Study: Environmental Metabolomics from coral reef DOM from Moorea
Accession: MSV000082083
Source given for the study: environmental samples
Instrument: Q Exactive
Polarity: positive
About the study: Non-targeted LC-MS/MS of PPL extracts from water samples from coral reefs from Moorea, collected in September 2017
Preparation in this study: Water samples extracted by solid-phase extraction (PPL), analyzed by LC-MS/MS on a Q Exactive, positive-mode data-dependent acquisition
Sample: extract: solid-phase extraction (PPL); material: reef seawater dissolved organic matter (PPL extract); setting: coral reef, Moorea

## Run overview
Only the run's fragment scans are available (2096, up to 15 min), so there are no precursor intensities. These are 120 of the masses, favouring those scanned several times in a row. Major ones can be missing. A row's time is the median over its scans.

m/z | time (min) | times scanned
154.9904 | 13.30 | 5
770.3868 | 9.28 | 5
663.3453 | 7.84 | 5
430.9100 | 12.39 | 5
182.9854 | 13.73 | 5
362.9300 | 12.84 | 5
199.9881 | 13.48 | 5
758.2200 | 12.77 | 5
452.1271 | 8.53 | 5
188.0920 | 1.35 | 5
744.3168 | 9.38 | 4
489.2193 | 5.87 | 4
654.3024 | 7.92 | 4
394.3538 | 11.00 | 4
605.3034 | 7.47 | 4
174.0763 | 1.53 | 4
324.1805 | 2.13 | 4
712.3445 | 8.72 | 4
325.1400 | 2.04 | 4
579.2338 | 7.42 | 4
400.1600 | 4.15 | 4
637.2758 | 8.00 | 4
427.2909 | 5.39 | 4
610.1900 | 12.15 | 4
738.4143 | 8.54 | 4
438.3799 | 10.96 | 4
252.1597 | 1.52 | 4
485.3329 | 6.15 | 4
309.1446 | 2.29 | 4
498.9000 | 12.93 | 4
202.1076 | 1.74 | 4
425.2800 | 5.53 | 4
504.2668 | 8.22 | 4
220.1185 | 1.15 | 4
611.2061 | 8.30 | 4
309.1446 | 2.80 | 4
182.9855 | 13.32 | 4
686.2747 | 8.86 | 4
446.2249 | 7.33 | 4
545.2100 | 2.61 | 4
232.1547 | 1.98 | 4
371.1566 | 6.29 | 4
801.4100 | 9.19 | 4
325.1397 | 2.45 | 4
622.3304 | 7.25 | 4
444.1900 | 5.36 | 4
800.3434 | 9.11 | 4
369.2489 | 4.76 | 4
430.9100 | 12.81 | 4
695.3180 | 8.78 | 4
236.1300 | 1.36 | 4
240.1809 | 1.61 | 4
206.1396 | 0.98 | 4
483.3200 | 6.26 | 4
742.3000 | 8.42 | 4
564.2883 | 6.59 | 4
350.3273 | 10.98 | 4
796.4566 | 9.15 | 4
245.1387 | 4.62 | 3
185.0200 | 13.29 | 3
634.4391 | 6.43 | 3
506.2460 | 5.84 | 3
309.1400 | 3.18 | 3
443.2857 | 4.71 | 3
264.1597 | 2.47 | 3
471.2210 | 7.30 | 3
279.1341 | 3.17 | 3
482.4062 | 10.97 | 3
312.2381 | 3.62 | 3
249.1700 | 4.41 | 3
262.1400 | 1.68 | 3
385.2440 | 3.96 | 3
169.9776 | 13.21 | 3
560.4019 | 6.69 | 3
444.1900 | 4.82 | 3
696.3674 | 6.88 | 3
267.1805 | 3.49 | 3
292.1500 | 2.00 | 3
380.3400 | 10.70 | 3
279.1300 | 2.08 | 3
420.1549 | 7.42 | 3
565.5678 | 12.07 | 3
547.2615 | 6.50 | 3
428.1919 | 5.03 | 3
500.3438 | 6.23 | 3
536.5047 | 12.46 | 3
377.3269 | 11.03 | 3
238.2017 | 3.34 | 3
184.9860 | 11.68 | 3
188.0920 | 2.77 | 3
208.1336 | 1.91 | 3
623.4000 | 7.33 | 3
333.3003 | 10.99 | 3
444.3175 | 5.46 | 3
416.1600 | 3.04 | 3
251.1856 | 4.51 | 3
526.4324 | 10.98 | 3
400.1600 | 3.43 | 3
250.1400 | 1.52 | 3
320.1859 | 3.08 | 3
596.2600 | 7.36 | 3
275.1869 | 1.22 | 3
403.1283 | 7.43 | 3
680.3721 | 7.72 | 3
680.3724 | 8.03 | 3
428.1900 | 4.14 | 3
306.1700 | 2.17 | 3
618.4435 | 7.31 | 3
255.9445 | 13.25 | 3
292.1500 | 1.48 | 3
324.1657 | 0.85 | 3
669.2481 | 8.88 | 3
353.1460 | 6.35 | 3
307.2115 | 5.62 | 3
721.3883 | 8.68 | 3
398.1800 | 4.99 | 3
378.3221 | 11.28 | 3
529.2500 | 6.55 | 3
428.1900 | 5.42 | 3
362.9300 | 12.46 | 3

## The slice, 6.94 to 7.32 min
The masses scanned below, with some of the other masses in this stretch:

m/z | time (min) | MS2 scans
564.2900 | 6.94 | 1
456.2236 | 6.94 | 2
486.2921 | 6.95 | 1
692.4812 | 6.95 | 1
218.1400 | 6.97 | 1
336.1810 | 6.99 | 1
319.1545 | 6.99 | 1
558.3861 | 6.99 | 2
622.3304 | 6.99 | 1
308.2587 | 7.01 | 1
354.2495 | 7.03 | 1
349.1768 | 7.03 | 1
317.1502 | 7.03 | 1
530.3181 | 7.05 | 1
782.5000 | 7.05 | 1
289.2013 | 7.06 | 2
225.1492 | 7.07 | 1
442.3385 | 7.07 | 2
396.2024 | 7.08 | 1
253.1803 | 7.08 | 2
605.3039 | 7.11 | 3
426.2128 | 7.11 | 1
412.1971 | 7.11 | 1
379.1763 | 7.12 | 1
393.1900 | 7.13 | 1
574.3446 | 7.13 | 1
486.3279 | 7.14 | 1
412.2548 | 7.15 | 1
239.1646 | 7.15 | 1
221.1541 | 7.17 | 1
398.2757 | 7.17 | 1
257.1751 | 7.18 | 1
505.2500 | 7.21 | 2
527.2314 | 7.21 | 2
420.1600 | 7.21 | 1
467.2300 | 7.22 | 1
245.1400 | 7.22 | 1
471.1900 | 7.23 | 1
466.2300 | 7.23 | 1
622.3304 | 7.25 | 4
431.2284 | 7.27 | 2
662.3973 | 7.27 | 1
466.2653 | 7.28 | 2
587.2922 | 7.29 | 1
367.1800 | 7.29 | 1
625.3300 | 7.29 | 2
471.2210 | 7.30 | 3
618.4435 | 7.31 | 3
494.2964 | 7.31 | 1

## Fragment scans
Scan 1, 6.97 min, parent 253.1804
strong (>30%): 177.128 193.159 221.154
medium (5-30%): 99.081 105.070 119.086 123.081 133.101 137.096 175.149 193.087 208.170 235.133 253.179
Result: C15H25O3+; most likely C15H24O3 as [M+H]+. No structure assigned.
Assigned peaks:
  253.179: C15H25O3+ (precursor)
  221.154: C14H21O2+ (CH4O lost)
  193.159: C13H21O+ (C2H4O2 lost)
  177.128: C12H17O+ (C3H8O2 lost)
  175.149: C13H19+ (C2H6O3 lost)
  137.096: C9H13O+
  133.101: C10H13+
  123.081: C8H11O+
  119.086: C9H11+
  105.070: C8H9+
  99.081: C6H11O+

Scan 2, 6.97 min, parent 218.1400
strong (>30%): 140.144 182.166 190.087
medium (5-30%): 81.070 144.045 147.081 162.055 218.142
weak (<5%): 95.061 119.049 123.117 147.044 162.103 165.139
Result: C10H21ClN3+; most likely C10H20ClN3 as [M+H]+. No structure assigned.
Assigned peaks:
  218.142: C10H21ClN3+ (precursor)
  182.166: C10H20N3+ (HCl lost)
  140.144: C9H18N+ (CH3ClN2 lost)
  123.117: C9H15+ (CH6ClN3 lost)
  81.070: C6H9+

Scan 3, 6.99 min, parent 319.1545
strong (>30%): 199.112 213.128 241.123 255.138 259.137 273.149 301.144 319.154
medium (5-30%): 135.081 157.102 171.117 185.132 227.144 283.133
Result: The ion is C18H23O5+.
Assigned peaks:
  319.154: C18H23O5+ (precursor)
  301.144: C18H21O4+ (H2O lost)
  283.133: C18H19O3+ (2 H2O lost)
  273.149: C17H21O3+ (CH2O2 lost)
  255.138: C17H19O2+ (CH2O2 + H2O lost)
  241.123: C16H17O2+ (C2H6O3 lost)
  227.144: C16H19O+ (C2H4O4 lost)
  213.128: C15H17O+
  199.112: C14H15O+
  185.132: C14H17+
  171.117: C13H15+
  157.102: C12H13+
  135.081: C9H11O+

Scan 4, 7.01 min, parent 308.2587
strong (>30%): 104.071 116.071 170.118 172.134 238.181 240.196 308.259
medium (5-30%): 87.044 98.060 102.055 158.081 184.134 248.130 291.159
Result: The ion is C19H34NO2+.
Assigned peaks:
  308.259: C19H34NO2+ (precursor)
  240.196: C14H26NO2+ (C5H8 lost)
  238.181: C14H24NO2+ (C5H10 lost)
  184.134: C10H18NO2+
  172.134: C9H18NO2+
  170.118: C9H16NO2+
  116.071: C5H10NO2+
  104.071: C4H10NO2+
  102.055: C4H8NO2+
  98.060: C5H8NO+
  87.044: C4H7O2+

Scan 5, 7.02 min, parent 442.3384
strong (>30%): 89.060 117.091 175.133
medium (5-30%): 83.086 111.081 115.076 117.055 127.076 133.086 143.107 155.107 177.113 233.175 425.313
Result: C21H48NO8+; most likely C21H44O8 as [M+NH4]+. No structure assigned. This scan alone may not settle the call.
Assigned peaks:
  233.175: C12H25O4+
  177.113: C8H17O4+
  175.133: C9H19O3+
  155.107: C9H15O2+
  143.107: C8H15O2+
  133.086: C6H13O3+
  127.076: C7H11O2+
  117.091: C6H13O2+
  117.055: C5H9O3+
  115.076: C6H11O2+
  111.081: C7H11O+
  89.060: C4H9O2+
  83.086: C6H11+

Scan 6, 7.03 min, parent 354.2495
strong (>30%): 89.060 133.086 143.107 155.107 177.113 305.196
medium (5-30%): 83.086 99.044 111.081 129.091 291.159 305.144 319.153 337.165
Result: C16H36NO7+; most likely C16H32O7 as [M+NH4]+. No structure assigned.
Assigned peaks:
  305.196: C15H29O6+
  177.113: C8H17O4+
  155.107: C9H15O2+
  143.107: C8H15O2+
  133.086: C6H13O3+
  129.091: C7H13O2+
  111.081: C7H11O+
  99.044: C5H7O2+
  89.060: C4H9O2+
  83.086: C6H11+

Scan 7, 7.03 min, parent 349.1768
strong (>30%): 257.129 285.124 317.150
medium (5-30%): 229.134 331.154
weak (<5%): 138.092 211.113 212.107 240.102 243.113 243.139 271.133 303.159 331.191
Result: C18H25N2O5+; most likely C18H24N2O5 as [M+H]+. No structure assigned.
Assigned peaks:
  317.150: C17H21N2O4+ (CH4O lost)
  285.124: C16H17N2O3+
  257.129: C15H17N2O2+ (C3H8O3 lost)
  243.113: C14H15N2O2+
  229.134: C14H17N2O+

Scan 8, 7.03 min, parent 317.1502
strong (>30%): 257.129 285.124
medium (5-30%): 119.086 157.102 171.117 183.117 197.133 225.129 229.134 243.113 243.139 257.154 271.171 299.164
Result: C17H21N2O4+; most likely C17H20N2O4 as [M+H]+. No structure assigned.
Assigned peaks:
  285.124: C16H17N2O3+ (CH4O lost)
  257.129: C15H17N2O2+ (C2H4O2 lost)
  243.139: C16H19O2+ (CH2N2O2 lost)
  243.113: C14H15N2O2+ (C3H6O2 lost)
  229.134: C14H17N2O+ (C3H4O3 lost)
  197.133: C15H17+
  183.117: C14H15+
  171.117: C13H15+
  157.102: C12H13+
  119.086: C9H11+

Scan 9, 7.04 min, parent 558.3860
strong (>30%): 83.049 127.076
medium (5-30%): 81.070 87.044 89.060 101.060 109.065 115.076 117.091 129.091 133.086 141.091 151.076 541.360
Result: C26H56NO11+; most likely C26H52O11 as [M+NH4]+. No structure assigned.
Assigned peaks:
  541.360: C26H53O11+ (NH3 lost)
  151.076: C9H11O2+
  141.091: C8H13O2+
  133.086: C6H13O3+
  129.091: C7H13O2+
  127.076: C7H11O2+
  117.091: C6H13O2+
  115.076: C6H11O2+
  109.065: C7H9O+
  101.060: C5H9O2+
  89.060: C4H9O2+
  87.044: C4H7O2+
  83.049: C5H7O+
  81.070: C6H9+

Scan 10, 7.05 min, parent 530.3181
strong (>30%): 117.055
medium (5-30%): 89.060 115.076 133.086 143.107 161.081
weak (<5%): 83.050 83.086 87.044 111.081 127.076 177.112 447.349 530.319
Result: C23H48NO12+; most likely C23H44O12 as [M+NH4]+. No structure assigned. Class: Carboxylic acids and derivatives.
Assigned peaks:
  530.319: C23H48NO12+ (precursor)
  161.081: C7H13O4+
  143.107: C8H15O2+
  133.086: C6H13O3+
  127.076: C7H11O2+
  117.055: C5H9O3+
  115.076: C6H11O2+
  89.060: C4H9O2+
Possible structures (probability):
  C=COCCOCCOCCOCCOCCOCCOCCOCCOCCOCC(=O)OC as [M+NH4]+ 39%
  COC(=O)COCCOCCOCCOCCOCCOCCOCCOCCOCCOCCN as [M+H]+ 3%
  COC(=O)COCCOCCOCCOCCOCCOCCOCCOCC(=O)OC(C)(C)C as [M+NH4]+ 3%
  not listed 55%

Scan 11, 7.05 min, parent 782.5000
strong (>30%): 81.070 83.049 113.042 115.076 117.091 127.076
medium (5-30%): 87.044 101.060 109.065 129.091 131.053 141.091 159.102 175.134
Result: Low-mass fragments fit 159.102 C8H15O3+, 141.091 C8H13O2+, 129.091 C7H13O2+, 127.076 C7H11O2+, 117.091 C6H13O2+, 115.076 C6H11O2+, 109.065 C7H9O+, 101.060 C5H9O2+, 87.044 C4H7O2+, 83.049 C5H7O+, 81.070 C6H9+. No formula scored well. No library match.

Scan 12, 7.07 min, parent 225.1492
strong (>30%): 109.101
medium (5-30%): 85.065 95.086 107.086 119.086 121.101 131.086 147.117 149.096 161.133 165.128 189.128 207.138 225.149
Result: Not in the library, but it fragments like 7-methylidene-10-oxo-4-propan-2-ylundec-5-enoic acid (C=C(C=CC(CCC(=O)O)C(C)C)CCC(C)=O) offset by -28.0313 = -C2H4. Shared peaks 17, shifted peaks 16. Formula C13H20O3, [M+H]+. The scaffold is a hypothesis.
Assigned peaks:
  225.149: C13H21O3+ (precursor)
  207.138: C13H19O2+ (H2O lost)
  189.128: C13H17O+ (2 H2O lost)
  165.128: C11H17O+ (C2H4O2 lost)
  161.133: C12H17+ (CH2O2 + H2O lost)
  149.096: C10H13O+ (C3H8O2 lost)
  147.117: C11H15+ (C2H6O3 lost)
  131.086: C10H11+
  121.101: C9H13+
  119.086: C9H11+
  109.101: C8H13+
  107.086: C8H11+
  95.086: C7H11+
  85.065: C5H9O+

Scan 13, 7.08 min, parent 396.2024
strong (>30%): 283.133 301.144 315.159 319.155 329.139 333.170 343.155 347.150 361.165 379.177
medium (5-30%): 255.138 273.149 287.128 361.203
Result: C20H30NO7+; most likely C20H26O7 as [M+NH4]+. No structure assigned.
Assigned peaks:
  361.165: C20H25O6+ (H2O + NH3 lost)
  347.150: C19H23O6+
  343.155: C20H23O5+ (2 H2O + NH3 lost)
  333.170: C19H25O5+ (CH5NO2 lost)
  329.139: C19H21O5+
  319.155: C18H23O5+ (C2H7NO2 lost)
  315.159: C19H23O4+
  301.144: C18H21O4+
  287.128: C17H19O4+
  283.133: C18H19O3+
  273.149: C17H21O3+
  255.138: C17H19O2+

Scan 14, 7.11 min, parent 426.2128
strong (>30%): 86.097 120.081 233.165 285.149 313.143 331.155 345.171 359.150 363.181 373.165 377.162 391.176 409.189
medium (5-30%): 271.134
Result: The ion is C21H32NO8+.
Assigned peaks:
  391.176: C21H27O7+ (H2O + NH3 lost)
  373.165: C21H25O6+ (2 H2O + NH3 lost)
  363.181: C20H27O6+ (CH5NO2 lost)
  359.150: C20H23O6+
  345.171: C20H25O5+
  331.155: C19H23O5+
  313.143: C19H21O4+
  285.149: C18H21O3+

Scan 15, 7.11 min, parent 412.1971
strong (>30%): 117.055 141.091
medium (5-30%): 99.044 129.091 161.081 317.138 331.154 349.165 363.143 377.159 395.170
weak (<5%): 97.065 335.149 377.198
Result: C20H30NO8+; most likely C20H26O8 as [M+NH4]+. No structure assigned.
Assigned peaks:
  395.170: C20H27O8+ (NH3 lost)
  363.143: C19H23O7+
  349.165: C19H25O6+ (CH5NO2 lost)
  335.149: C18H23O6+ (C2H7NO2 lost)
  331.154: C19H23O5+
  317.138: C18H21O5+
  161.081: C7H13O4+
  141.091: C8H13O2+
  129.091: C7H13O2+
  117.055: C5H9O3+
  99.044: C5H7O2+
  97.065: C6H9O+

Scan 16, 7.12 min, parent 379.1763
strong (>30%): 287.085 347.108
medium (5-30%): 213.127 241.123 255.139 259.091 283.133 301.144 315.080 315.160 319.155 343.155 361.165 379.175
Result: Appears at about the same time as scan 13, and together they fit one molecule, C20H26O7, as [M+NH4]+ there and [M+H]+ here. That would make the ion C20H27O7+.

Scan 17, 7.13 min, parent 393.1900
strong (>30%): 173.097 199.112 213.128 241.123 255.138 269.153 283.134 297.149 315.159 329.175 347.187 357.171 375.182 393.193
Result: C21H29O7+; most likely C21H28O7 as [M+H]+. No structure assigned.
Assigned peaks:
  393.193: C21H29O7+ (precursor)
  375.182: C21H27O6+ (H2O lost)
  357.171: C21H25O5+ (2 H2O lost)
  347.187: C20H27O5+ (CH2O2 lost)
  329.175: C20H25O4+ (CH2O2 + H2O lost)
  315.159: C19H23O4+ (C2H6O3 lost)
  297.149: C19H21O3+
  283.134: C18H19O3+
  255.138: C17H19O2+
  241.123: C16H17O2+
  213.128: C15H17O+
  199.112: C14H15O+
  173.097: C12H13O+

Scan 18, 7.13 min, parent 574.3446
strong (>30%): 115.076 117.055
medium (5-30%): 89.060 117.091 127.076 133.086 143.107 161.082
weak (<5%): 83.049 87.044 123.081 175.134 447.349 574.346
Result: C25H52NO13+; most likely C25H48O13 as [M+NH4]+. No structure assigned. Class: Carboxylic acids and derivatives.
Assigned peaks:
  574.346: C25H52NO13+ (precursor)
  161.082: C7H13O4+
  143.107: C8H15O2+
  133.086: C6H13O3+
  127.076: C7H11O2+
  117.091: C6H13O2+
  117.055: C5H9O3+
  115.076: C6H11O2+
  89.060: C4H9O2+
  83.049: C5H7O+
Possible structures (probability):
  C=COCCOCCOCCOCCOCCOCCOCCOCCOCCOCCOCC(=O)OC as [M+NH4]+ 42%
  CCCC(=O)OCCOCCOCCOCCOCCOCCOCCOCCOCCOCC(=O)OC as [M+NH4]+ 8%
  C=COCCOCCOCCOCCOCCOCCOCCOCCOCCOCCOCCC(=O)O as [M+NH4]+ 8%
  COC(=O)COCCOCCOCCOCCOCCOCCOCCOCCOCC(=O)OC(C)(C)C as [M+NH4]+ 4%
  COC(=O)COCCOCCOCCOCCOCCOCCOCCOCCOCCOCCOCCN as [M+H]+ 4%
  not listed 34%

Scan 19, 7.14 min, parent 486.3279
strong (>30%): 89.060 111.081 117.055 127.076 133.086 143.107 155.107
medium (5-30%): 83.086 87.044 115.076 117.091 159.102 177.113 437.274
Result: C22H48NO10+; most likely C22H44O10 as [M+NH4]+. No structure assigned.
Assigned peaks:
  437.274: C21H41O9+
  177.113: C8H17O4+
  159.102: C8H15O3+
  155.107: C9H15O2+
  143.107: C8H15O2+
  133.086: C6H13O3+
  127.076: C7H11O2+
  117.091: C6H13O2+
  117.055: C5H9O3+
  115.076: C6H11O2+
  111.081: C7H11O+
  89.060: C4H9O2+
  87.044: C4H7O2+
  83.086: C6H11+

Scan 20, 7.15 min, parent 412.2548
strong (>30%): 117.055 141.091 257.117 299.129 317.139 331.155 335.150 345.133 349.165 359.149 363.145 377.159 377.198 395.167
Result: The ion is C18H38NO9+. This scan alone may not settle the call. Much of the strong signal is not assigned to this ion.

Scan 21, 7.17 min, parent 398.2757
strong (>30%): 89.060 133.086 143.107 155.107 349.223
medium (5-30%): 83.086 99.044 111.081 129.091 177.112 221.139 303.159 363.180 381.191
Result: C18H40NO8+; most likely C18H36O8 as [M+NH4]+. No structure assigned.
Assigned peaks:
  349.223: C17H33O7+
  221.139: C10H21O5+
  177.112: C8H17O4+
  155.107: C9H15O2+
  143.107: C8H15O2+
  133.086: C6H13O3+
  129.091: C7H13O2+
  111.081: C7H11O+
  99.044: C5H7O2+
  89.060: C4H9O2+
  83.086: C6H11+

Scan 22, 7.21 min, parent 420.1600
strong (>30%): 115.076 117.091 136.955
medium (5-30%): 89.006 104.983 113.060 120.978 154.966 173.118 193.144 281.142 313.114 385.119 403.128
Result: Low-mass fragments fit 173.118 C9H17O3+, 117.091 C6H13O2+, 115.076 C6H11O2+, 113.060 C6H9O2+. No formula scored well. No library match.

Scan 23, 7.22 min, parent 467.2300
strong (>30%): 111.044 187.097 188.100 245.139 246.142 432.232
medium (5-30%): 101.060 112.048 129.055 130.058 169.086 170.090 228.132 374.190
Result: Low-mass fragments fit 129.055 C6H9O3+, 111.044 C6H7O2+, 101.060 C5H9O2+. No formula scored well. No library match.

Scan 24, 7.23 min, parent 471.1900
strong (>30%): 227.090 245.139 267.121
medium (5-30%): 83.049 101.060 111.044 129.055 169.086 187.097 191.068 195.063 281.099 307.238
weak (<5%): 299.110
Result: Low-mass fragments fit 169.086 C9H13O3+, 129.055 C6H9O3+, 111.044 C6H7O2+, 101.060 C5H9O2+, 83.049 C5H7O+. No formula scored well. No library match.

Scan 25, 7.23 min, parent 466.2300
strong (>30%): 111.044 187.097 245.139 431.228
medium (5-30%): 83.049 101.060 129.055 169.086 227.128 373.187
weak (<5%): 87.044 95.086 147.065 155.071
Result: Ion formula probably C20H36NO11+.
Assigned peaks:
  373.187: C18H29O8+ (C2H7NO3 lost)
  245.139: C12H21O5+
  227.128: C12H19O4+
  187.097: C9H15O4+
  169.086: C9H13O3+
  155.071: C8H11O3+
  129.055: C6H9O3+
  111.044: C6H7O2+
  101.060: C5H9O2+
  83.049: C5H7O+
Possible structures for C20H32O11 [M+NH4]+ (probability):
  CC(O)CC(=O)OC(C)CC(=O)OC(C)CC(=O)OC(C)CC(=O)OC(C)CC(=O)O 36%
  not listed 64%

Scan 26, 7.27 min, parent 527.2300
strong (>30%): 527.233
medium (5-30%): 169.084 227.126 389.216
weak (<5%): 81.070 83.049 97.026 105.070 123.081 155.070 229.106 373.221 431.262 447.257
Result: Low-mass fragments fit 123.081 C8H11O+, 105.070 C8H9+, 83.049 C5H7O+, 81.070 C6H9+. No formula scored well. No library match.

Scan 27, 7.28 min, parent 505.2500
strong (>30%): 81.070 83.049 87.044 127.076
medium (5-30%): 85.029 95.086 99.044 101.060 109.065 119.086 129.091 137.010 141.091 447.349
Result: Formula candidates: C20H41O14+, score 0.65; C33H33N2O3+, score 0.20. The first would be C20H40O14 as [M+H]+. If C20H41O14+: fragment formulas: 141.091 C8H13O2+, 129.091 C7H13O2+, 127.076 C7H11O2+, 119.086 C9H11+, 109.065 C7H9O+, 101.060 C5H9O2+, 99.044 C5H7O2+, 95.086 C7H11+, 87.044 C4H7O2+, 85.029 C4H5O2+, 83.049 C5H7O+, 81.070 C6H9+. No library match.

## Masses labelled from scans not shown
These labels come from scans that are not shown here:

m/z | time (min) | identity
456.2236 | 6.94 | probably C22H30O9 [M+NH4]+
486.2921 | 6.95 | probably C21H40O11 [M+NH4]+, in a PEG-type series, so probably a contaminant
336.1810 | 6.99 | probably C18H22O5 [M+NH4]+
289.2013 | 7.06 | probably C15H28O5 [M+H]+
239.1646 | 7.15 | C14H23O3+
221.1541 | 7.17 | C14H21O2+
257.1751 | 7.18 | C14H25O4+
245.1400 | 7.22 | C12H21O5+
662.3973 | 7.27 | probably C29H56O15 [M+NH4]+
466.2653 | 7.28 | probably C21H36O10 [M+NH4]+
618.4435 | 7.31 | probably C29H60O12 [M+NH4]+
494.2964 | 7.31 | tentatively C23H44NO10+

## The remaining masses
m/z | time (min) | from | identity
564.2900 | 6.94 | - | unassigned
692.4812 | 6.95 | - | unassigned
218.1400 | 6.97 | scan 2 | probably C10H20ClN3 [M+H]+
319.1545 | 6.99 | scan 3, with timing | probably [M+H]+ of the molecule that gives 336.1810 (C18H22O5)
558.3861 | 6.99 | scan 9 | probably C26H52O11 [M+NH4]+
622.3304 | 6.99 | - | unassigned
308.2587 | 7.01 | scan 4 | C19H34NO2+
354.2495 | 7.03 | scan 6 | probably C16H32O7 [M+NH4]+
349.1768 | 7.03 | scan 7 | probably C18H24N2O5 [M+H]+
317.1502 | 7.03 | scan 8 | probably C17H20N2O4 [M+H]+
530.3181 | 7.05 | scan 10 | probably C23H44O12 [M+NH4]+, in a PEG-type series, so probably a contaminant
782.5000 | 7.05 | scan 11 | unassigned
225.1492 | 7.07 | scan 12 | probably C13H20O3 [M+H]+
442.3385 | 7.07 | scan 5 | probably C21H44O8 [M+NH4]+
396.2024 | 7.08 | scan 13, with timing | probably [M+NH4]+ of the molecule that gives 379.1763 (C20H26O7)
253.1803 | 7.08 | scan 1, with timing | probably [M+H-2H2O]+ of the molecule that gives 289.2013 (C15H28O5)
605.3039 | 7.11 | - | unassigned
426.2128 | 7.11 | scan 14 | C21H32NO8+
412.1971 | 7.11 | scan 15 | probably C20H26O8 [M+NH4]+
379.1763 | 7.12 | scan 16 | probably C20H26O7 [M+H]+ (the spectrum may be mixed)
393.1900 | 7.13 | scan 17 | probably C21H28O7 [M+H]+
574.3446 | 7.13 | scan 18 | probably C25H48O13 [M+NH4]+, in a PEG-type series, so probably a contaminant
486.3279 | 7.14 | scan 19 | probably C22H44O10 [M+NH4]+
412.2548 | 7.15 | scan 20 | probably C18H38NO9+ (the spectrum may be mixed)
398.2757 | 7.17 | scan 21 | probably C18H36O8 [M+NH4]+
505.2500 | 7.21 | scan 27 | unassigned
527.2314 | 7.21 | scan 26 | unassigned
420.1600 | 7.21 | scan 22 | unassigned
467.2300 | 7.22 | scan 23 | unassigned
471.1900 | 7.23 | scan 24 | unassigned
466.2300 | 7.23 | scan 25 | tentatively C20H36NO11+
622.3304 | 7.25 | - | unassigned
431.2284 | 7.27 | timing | probably [M+H-H2O]+ of the molecule that gives 466.2653 (C21H36O10)
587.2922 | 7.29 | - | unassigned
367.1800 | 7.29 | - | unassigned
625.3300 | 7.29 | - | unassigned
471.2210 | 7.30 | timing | probably [M+Na]+ of the molecule that gives 466.2653 (C21H36O10)

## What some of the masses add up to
- At 6.99 min, 2 masses probably come from one molecule, C18H22O5: 336.1810 [M+NH4]+ and 319.1545 [M+H]+.
- At 7.06 min, 2 masses probably come from one molecule, C15H28O5: 289.2013 [M+H]+ and 253.1803 [M+H-2H2O]+.
- At 7.12 min, 2 masses probably come from one molecule, C20H26O7: 379.1763 [M+H]+ and 396.2024 [M+NH4]+.
- At 7.28 min, 3 masses probably come from one molecule, C21H36O10: 466.2653 [M+NH4]+, 471.2210 [M+Na]+ and 431.2284 [M+H-H2O]+.